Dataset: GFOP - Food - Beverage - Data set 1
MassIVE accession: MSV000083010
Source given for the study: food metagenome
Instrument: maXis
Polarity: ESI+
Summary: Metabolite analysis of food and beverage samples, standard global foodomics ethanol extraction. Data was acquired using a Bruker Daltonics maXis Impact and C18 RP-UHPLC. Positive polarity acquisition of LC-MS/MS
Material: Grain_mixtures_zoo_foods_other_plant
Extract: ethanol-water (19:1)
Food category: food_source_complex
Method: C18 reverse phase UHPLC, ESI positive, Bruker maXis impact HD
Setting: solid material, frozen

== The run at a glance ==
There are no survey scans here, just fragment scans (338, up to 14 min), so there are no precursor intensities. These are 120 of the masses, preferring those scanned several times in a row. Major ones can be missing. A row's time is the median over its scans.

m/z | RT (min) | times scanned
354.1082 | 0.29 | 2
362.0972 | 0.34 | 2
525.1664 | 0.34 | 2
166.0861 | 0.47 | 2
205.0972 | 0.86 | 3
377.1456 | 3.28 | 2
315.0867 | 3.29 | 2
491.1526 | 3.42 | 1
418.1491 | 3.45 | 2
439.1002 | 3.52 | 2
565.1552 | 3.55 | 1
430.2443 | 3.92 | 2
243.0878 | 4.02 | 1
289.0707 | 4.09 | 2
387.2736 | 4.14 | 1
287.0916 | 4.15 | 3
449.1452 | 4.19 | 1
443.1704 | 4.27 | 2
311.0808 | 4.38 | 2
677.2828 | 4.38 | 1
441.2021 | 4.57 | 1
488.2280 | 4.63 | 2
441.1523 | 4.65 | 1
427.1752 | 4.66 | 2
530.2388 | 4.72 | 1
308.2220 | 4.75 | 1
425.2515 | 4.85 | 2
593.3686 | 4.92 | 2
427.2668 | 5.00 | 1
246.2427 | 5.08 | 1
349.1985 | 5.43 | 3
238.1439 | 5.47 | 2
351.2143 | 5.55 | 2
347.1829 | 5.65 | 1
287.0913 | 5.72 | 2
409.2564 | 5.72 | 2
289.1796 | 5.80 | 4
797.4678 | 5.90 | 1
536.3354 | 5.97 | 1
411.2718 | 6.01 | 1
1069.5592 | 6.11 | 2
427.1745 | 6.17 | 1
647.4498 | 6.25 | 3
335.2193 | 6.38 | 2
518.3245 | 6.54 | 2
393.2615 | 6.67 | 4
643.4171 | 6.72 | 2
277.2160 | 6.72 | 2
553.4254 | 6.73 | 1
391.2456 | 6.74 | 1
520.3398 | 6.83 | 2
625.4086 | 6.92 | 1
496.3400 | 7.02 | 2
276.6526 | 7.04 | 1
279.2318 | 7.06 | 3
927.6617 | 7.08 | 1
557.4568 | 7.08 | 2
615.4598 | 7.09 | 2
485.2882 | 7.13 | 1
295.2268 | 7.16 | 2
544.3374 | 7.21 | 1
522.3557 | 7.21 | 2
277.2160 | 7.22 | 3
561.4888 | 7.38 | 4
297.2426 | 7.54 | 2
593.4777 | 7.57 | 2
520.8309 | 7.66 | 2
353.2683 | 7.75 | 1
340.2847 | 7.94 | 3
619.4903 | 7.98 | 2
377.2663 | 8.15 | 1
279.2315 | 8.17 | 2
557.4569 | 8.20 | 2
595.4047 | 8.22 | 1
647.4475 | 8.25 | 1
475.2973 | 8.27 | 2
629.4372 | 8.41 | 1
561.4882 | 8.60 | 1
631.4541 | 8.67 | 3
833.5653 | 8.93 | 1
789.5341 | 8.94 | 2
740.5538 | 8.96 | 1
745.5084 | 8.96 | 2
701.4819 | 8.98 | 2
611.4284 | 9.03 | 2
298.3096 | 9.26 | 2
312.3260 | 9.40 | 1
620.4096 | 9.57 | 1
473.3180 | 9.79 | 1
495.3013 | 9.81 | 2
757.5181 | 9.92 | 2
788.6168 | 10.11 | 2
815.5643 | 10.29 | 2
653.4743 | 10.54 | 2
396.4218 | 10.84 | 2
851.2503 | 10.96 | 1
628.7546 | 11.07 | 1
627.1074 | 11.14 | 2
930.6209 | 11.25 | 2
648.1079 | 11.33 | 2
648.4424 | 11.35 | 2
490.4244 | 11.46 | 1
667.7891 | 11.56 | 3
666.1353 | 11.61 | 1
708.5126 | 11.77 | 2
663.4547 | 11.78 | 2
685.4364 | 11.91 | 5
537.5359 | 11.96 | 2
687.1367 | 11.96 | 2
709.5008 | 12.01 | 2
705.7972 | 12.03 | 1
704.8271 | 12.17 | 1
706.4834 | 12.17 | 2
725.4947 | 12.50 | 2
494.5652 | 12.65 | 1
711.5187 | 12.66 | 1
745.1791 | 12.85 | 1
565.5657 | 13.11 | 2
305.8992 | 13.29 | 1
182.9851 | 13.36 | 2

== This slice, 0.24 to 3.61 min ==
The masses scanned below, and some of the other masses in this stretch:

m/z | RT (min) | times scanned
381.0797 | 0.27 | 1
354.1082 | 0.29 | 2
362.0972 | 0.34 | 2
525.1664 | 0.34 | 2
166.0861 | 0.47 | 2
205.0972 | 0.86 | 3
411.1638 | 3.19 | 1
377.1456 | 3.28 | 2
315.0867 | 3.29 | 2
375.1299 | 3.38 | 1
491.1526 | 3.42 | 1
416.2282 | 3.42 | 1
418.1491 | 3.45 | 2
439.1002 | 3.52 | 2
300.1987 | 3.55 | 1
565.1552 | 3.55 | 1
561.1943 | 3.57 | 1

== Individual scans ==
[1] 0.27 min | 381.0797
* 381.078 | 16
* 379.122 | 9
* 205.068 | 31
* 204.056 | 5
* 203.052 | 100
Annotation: C15H18NaO10+; most likely C15H18O10 as [M+Na]+. No structure assigned. This scan alone may not settle the call. Confidence 0.70.
Peaks:
  203.052 = C6H12NaO6+
  381.078 = precursor

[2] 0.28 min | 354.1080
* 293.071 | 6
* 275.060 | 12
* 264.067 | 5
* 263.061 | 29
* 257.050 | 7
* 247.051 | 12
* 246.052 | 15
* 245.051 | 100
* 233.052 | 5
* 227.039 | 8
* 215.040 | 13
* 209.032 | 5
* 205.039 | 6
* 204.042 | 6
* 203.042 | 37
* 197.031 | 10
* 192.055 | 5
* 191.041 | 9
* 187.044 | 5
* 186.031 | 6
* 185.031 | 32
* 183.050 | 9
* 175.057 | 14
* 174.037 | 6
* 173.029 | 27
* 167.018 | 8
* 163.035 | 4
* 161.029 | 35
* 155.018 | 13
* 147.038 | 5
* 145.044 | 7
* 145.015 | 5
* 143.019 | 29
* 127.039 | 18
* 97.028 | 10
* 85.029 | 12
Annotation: Formula candidates: C16H18F2N3O2S+, score 0.86. If right, neutral C16H17F2N3O2S, [M+H]+. If C16H18F2N3O2S+: peaks explained: 233.052 C12H7F2N2O+, 203.042 C11H5F2N2+, 191.041 C10H5F2N2+, 174.037 C10H8NS+, 147.038 C5H8FN2S+, 145.044 C5H9N2OS+, 127.039 C4H9F2S+, 97.028 C5H5O2+, 85.029 C4H5O2+. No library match.

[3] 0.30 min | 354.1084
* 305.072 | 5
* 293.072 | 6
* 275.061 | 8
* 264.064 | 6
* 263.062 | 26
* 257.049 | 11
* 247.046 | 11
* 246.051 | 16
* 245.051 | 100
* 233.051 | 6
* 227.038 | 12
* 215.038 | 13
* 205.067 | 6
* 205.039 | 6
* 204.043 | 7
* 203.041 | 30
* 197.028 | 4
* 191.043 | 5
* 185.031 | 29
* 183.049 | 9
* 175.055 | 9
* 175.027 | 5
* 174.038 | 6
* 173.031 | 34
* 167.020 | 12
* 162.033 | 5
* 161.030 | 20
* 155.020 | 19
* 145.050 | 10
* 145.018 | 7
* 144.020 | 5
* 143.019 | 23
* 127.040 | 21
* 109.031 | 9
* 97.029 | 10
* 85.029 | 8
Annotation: Formula candidates: C16H18F2N3O2S+, score 0.86. If right, neutral C16H17F2N3O2S, [M+H]+. If C16H18F2N3O2S+: assigned product ions: 263.062 C13H9F2N2O2+, 246.051 C9H10F2N3OS+, 191.043 C10H5F2N2+, 127.040 C4H9F2S+, 97.029 C5H5O2+, 85.029 C4H5O2+. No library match.

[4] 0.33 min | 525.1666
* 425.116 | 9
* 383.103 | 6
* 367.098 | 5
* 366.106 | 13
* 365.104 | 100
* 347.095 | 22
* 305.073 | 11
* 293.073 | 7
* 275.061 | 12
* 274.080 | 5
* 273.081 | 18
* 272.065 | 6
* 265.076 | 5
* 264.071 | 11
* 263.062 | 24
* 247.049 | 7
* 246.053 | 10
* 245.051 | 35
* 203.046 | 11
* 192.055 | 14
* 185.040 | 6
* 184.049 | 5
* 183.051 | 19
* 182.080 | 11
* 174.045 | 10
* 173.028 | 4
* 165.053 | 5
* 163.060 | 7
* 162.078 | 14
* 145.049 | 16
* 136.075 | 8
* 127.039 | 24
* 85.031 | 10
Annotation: Small ions: 162.078 C7H8N5+, 127.039 C6H7O3+. No confident formula. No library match.

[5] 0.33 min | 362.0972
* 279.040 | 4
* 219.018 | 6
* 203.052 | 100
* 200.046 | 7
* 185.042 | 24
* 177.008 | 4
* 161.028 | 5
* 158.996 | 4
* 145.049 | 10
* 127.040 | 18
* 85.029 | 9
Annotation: Small ions: 127.040 C6H7O3+, 85.029 C4H5O2+. No confident formula. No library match.

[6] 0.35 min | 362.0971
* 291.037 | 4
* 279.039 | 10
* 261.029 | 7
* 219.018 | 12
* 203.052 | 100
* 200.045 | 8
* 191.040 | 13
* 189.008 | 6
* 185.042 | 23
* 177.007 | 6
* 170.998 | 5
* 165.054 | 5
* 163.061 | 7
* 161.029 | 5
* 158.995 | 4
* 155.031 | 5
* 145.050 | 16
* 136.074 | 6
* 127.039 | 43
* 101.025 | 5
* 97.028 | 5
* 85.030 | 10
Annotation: Formula candidates: C12H22NNaO8P+, score 0.27. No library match.

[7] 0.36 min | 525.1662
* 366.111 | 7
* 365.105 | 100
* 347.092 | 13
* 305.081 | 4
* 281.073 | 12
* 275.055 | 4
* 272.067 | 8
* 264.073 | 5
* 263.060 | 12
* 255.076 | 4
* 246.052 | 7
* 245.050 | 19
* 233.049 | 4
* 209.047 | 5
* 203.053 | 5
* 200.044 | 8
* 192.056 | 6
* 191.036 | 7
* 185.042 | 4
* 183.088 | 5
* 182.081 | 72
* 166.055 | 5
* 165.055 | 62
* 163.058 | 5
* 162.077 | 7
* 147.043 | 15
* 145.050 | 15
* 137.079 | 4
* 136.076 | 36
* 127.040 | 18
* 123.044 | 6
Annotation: Small ions: 136.076 C8H10NO+, 123.044 C7H7O2+. No confident formula. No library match.

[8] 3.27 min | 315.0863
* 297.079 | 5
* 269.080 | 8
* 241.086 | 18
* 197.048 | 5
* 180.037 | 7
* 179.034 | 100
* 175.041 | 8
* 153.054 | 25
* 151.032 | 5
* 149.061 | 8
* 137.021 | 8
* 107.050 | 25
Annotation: C17H15O6+; most likely C17H14O6 as [M+H]+. No structure assigned. Confidence 0.94. Likely class: Flavonoids.
Structure candidates for C17H14O6 [M+H]+, most likely first:
  CC(=O)c1cc(O)c2c(c1)OC(c1ccc(O)cc1)C(O)C2=O: 21%
  something else: 79%
Peaks:
  107.050 = C7H7O+
  153.054 = C8H9O3+
  179.034 = C9H7O4+
  241.086 = C15H13O3+ (loss of C2H2O3)
  269.080 = C16H13O4+ (loss of CH2O2)

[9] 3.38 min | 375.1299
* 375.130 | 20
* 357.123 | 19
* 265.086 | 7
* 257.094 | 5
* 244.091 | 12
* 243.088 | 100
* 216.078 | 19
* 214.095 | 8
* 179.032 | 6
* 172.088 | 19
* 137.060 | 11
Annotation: C17H19N4O6+; most likely C17H18N4O6 as [M+H]+. No structure assigned. Confidence 0.95.
Structure candidates for C17H18N4O6 [M+H]+, most likely first:
  Cc1cc2nc3c(=O)[nH]c(=O)nc-3n(CC(O)C(O)C(=O)CO)c2cc1C: 27%
  Cc1cc2nc3c(=O)[nH]c(=O)nc-3n(CC3OC(O)C(O)C3O)c2cc1C: 6%
  something else: 67%
Peaks:
  137.060 = C8H9O2+
  172.088 = C12H12O+•
  216.078 = C13H12O3+•
  243.088 = C12H11N4O2+
  375.130 = precursor

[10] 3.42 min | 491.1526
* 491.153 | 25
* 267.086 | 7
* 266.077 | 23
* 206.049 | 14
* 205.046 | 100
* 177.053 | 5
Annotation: Tentative composition C24H27O11+. This scan alone may not settle the call. Much of the strong signal is not assigned to this ion.

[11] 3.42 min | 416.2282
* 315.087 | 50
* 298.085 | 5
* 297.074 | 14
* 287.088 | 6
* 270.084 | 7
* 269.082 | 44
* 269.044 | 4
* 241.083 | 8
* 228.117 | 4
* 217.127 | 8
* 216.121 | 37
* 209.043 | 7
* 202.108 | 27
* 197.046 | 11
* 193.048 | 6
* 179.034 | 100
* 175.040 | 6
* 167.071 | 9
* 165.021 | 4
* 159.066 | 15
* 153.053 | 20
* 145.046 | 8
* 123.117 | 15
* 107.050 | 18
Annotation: C20H34NO8+; most likely C20H33NO8 as [M+H]+. No structure assigned. This scan alone may not settle the call. Confidence 0.89.
Peaks:
  107.050 = C7H7O+
  123.117 = C9H15+
  159.066 = C7H11O4+
  179.034 = C9H7O4+
  197.046 = C9H9O5+
  202.108 = C9H16NO4+

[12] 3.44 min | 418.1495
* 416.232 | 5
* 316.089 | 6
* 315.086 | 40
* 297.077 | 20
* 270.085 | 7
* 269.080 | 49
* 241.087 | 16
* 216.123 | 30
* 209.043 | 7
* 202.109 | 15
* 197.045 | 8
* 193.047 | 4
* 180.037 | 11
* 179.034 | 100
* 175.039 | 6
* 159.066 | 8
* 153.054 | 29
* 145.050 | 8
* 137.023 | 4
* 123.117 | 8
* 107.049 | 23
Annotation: Tentative composition C21H24NO8+. Confidence 0.87.
Peaks:
  107.049 = C7H7O+
  123.117 = C9H15+
  137.023 = C7H5O3+
  145.050 = C6H9O4+
  153.054 = C8H9O3+
  159.066 = C7H11O4+
  175.039 = C10H7O3+
  179.034 = C9H7O4+
  197.045 = C9H9O5+
  216.123 = C10H18NO4+
  241.087 = C15H13O3+
  269.080 = C16H13O4+
  297.077 = C17H13O5+
  315.086 = C17H15O6+

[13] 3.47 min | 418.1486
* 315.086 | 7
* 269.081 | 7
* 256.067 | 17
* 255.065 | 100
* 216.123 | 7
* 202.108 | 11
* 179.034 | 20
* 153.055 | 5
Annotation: [M+H]+ of C21H23NO8; best candidate, uncertain: CCN1C(=O)CCC1c1c(O)cc(O)c2c1OC(c1cc(O)c(O)c(O)c1)C(O)C2. Confidence 0.62. Likely class: Flavonoids. This scan alone may not settle the call.
Structure candidates for C21H23NO8 [M+H]+, most likely first:
  CCN1C(=O)CCC1c1c(O)cc(O)c2c1OC(c1cc(O)c(O)c(O)c1)C(O)C2: 62%
  something else: 38%
Peaks:
  153.055 = C8H9O3+
  179.034 = C9H7O4+
  202.108 = C9H16NO4+
  216.123 = C10H18NO4+
  255.065 = C15H11O4+
  269.081 = C16H13O4+
  315.086 = C17H15O6+

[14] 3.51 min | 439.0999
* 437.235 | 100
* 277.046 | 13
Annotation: The ion is C21H20NaO9+. Much of the strong signal is not assigned to this ion.

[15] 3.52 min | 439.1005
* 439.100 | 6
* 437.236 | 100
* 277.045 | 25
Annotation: The ion is C21H20NaO9+. This scan alone may not settle the call. Much of the strong signal is not assigned to this ion.

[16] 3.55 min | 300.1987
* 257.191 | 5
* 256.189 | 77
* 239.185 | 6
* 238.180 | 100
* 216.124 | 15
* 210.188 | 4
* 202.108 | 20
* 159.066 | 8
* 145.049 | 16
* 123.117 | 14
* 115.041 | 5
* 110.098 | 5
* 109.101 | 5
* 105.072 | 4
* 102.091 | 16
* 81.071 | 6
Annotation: Small ions: 123.117 C9H15+, 102.091 C5H12NO+. No confident formula. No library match.

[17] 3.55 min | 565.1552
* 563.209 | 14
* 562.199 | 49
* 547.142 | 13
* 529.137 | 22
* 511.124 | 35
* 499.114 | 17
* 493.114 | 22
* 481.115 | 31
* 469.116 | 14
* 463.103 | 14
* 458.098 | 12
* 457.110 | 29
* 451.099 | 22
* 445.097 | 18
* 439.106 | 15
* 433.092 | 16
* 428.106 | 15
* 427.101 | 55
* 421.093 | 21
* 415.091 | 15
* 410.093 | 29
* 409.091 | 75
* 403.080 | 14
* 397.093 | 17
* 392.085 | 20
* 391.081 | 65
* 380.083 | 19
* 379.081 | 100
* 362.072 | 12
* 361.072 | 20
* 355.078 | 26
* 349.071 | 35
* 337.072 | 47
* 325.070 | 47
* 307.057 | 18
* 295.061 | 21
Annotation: The ion is C26H29O14+. This scan alone may not settle the call.

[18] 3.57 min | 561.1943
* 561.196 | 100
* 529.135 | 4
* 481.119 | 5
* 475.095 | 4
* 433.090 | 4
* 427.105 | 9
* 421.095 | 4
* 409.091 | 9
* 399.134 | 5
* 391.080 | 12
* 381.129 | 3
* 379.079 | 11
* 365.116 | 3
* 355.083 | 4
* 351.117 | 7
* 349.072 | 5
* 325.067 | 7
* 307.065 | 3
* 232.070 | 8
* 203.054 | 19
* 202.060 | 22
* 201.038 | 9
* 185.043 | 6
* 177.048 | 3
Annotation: The ion is C26H34NaO12+. This scan alone may not settle the call.

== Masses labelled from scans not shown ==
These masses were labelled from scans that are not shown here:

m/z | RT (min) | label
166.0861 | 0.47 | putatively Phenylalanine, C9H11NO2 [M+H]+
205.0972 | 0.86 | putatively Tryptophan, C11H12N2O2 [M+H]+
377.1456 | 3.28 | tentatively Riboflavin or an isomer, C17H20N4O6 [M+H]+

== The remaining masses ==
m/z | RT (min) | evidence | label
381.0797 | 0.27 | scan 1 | probably C15H18O10 [M+Na]+
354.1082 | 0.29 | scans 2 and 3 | unassigned
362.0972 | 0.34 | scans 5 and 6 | unassigned
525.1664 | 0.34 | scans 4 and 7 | unassigned
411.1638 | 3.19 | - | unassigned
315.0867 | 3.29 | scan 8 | probably C17H14O6 [M+H]+
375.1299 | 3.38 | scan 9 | probably C17H18N4O6 [M+H]+
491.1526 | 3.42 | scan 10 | tentatively C24H27O11+ (the spectrum may be mixed)
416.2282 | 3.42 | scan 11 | probably C20H33NO8 [M+H]+
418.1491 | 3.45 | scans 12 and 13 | tentatively CCN1C(=O)CCC1c1c(O)cc(O)c2c1OC(c1cc(O)c(O)c(O)c1)C(O)C2, C21H23NO8 [M+H]+
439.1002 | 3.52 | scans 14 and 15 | probably C21H20NaO9+ (the spectrum may be mixed)
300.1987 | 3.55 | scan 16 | unassigned
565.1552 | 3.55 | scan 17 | probably C26H29O14+
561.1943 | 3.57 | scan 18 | probably C26H34NaO12+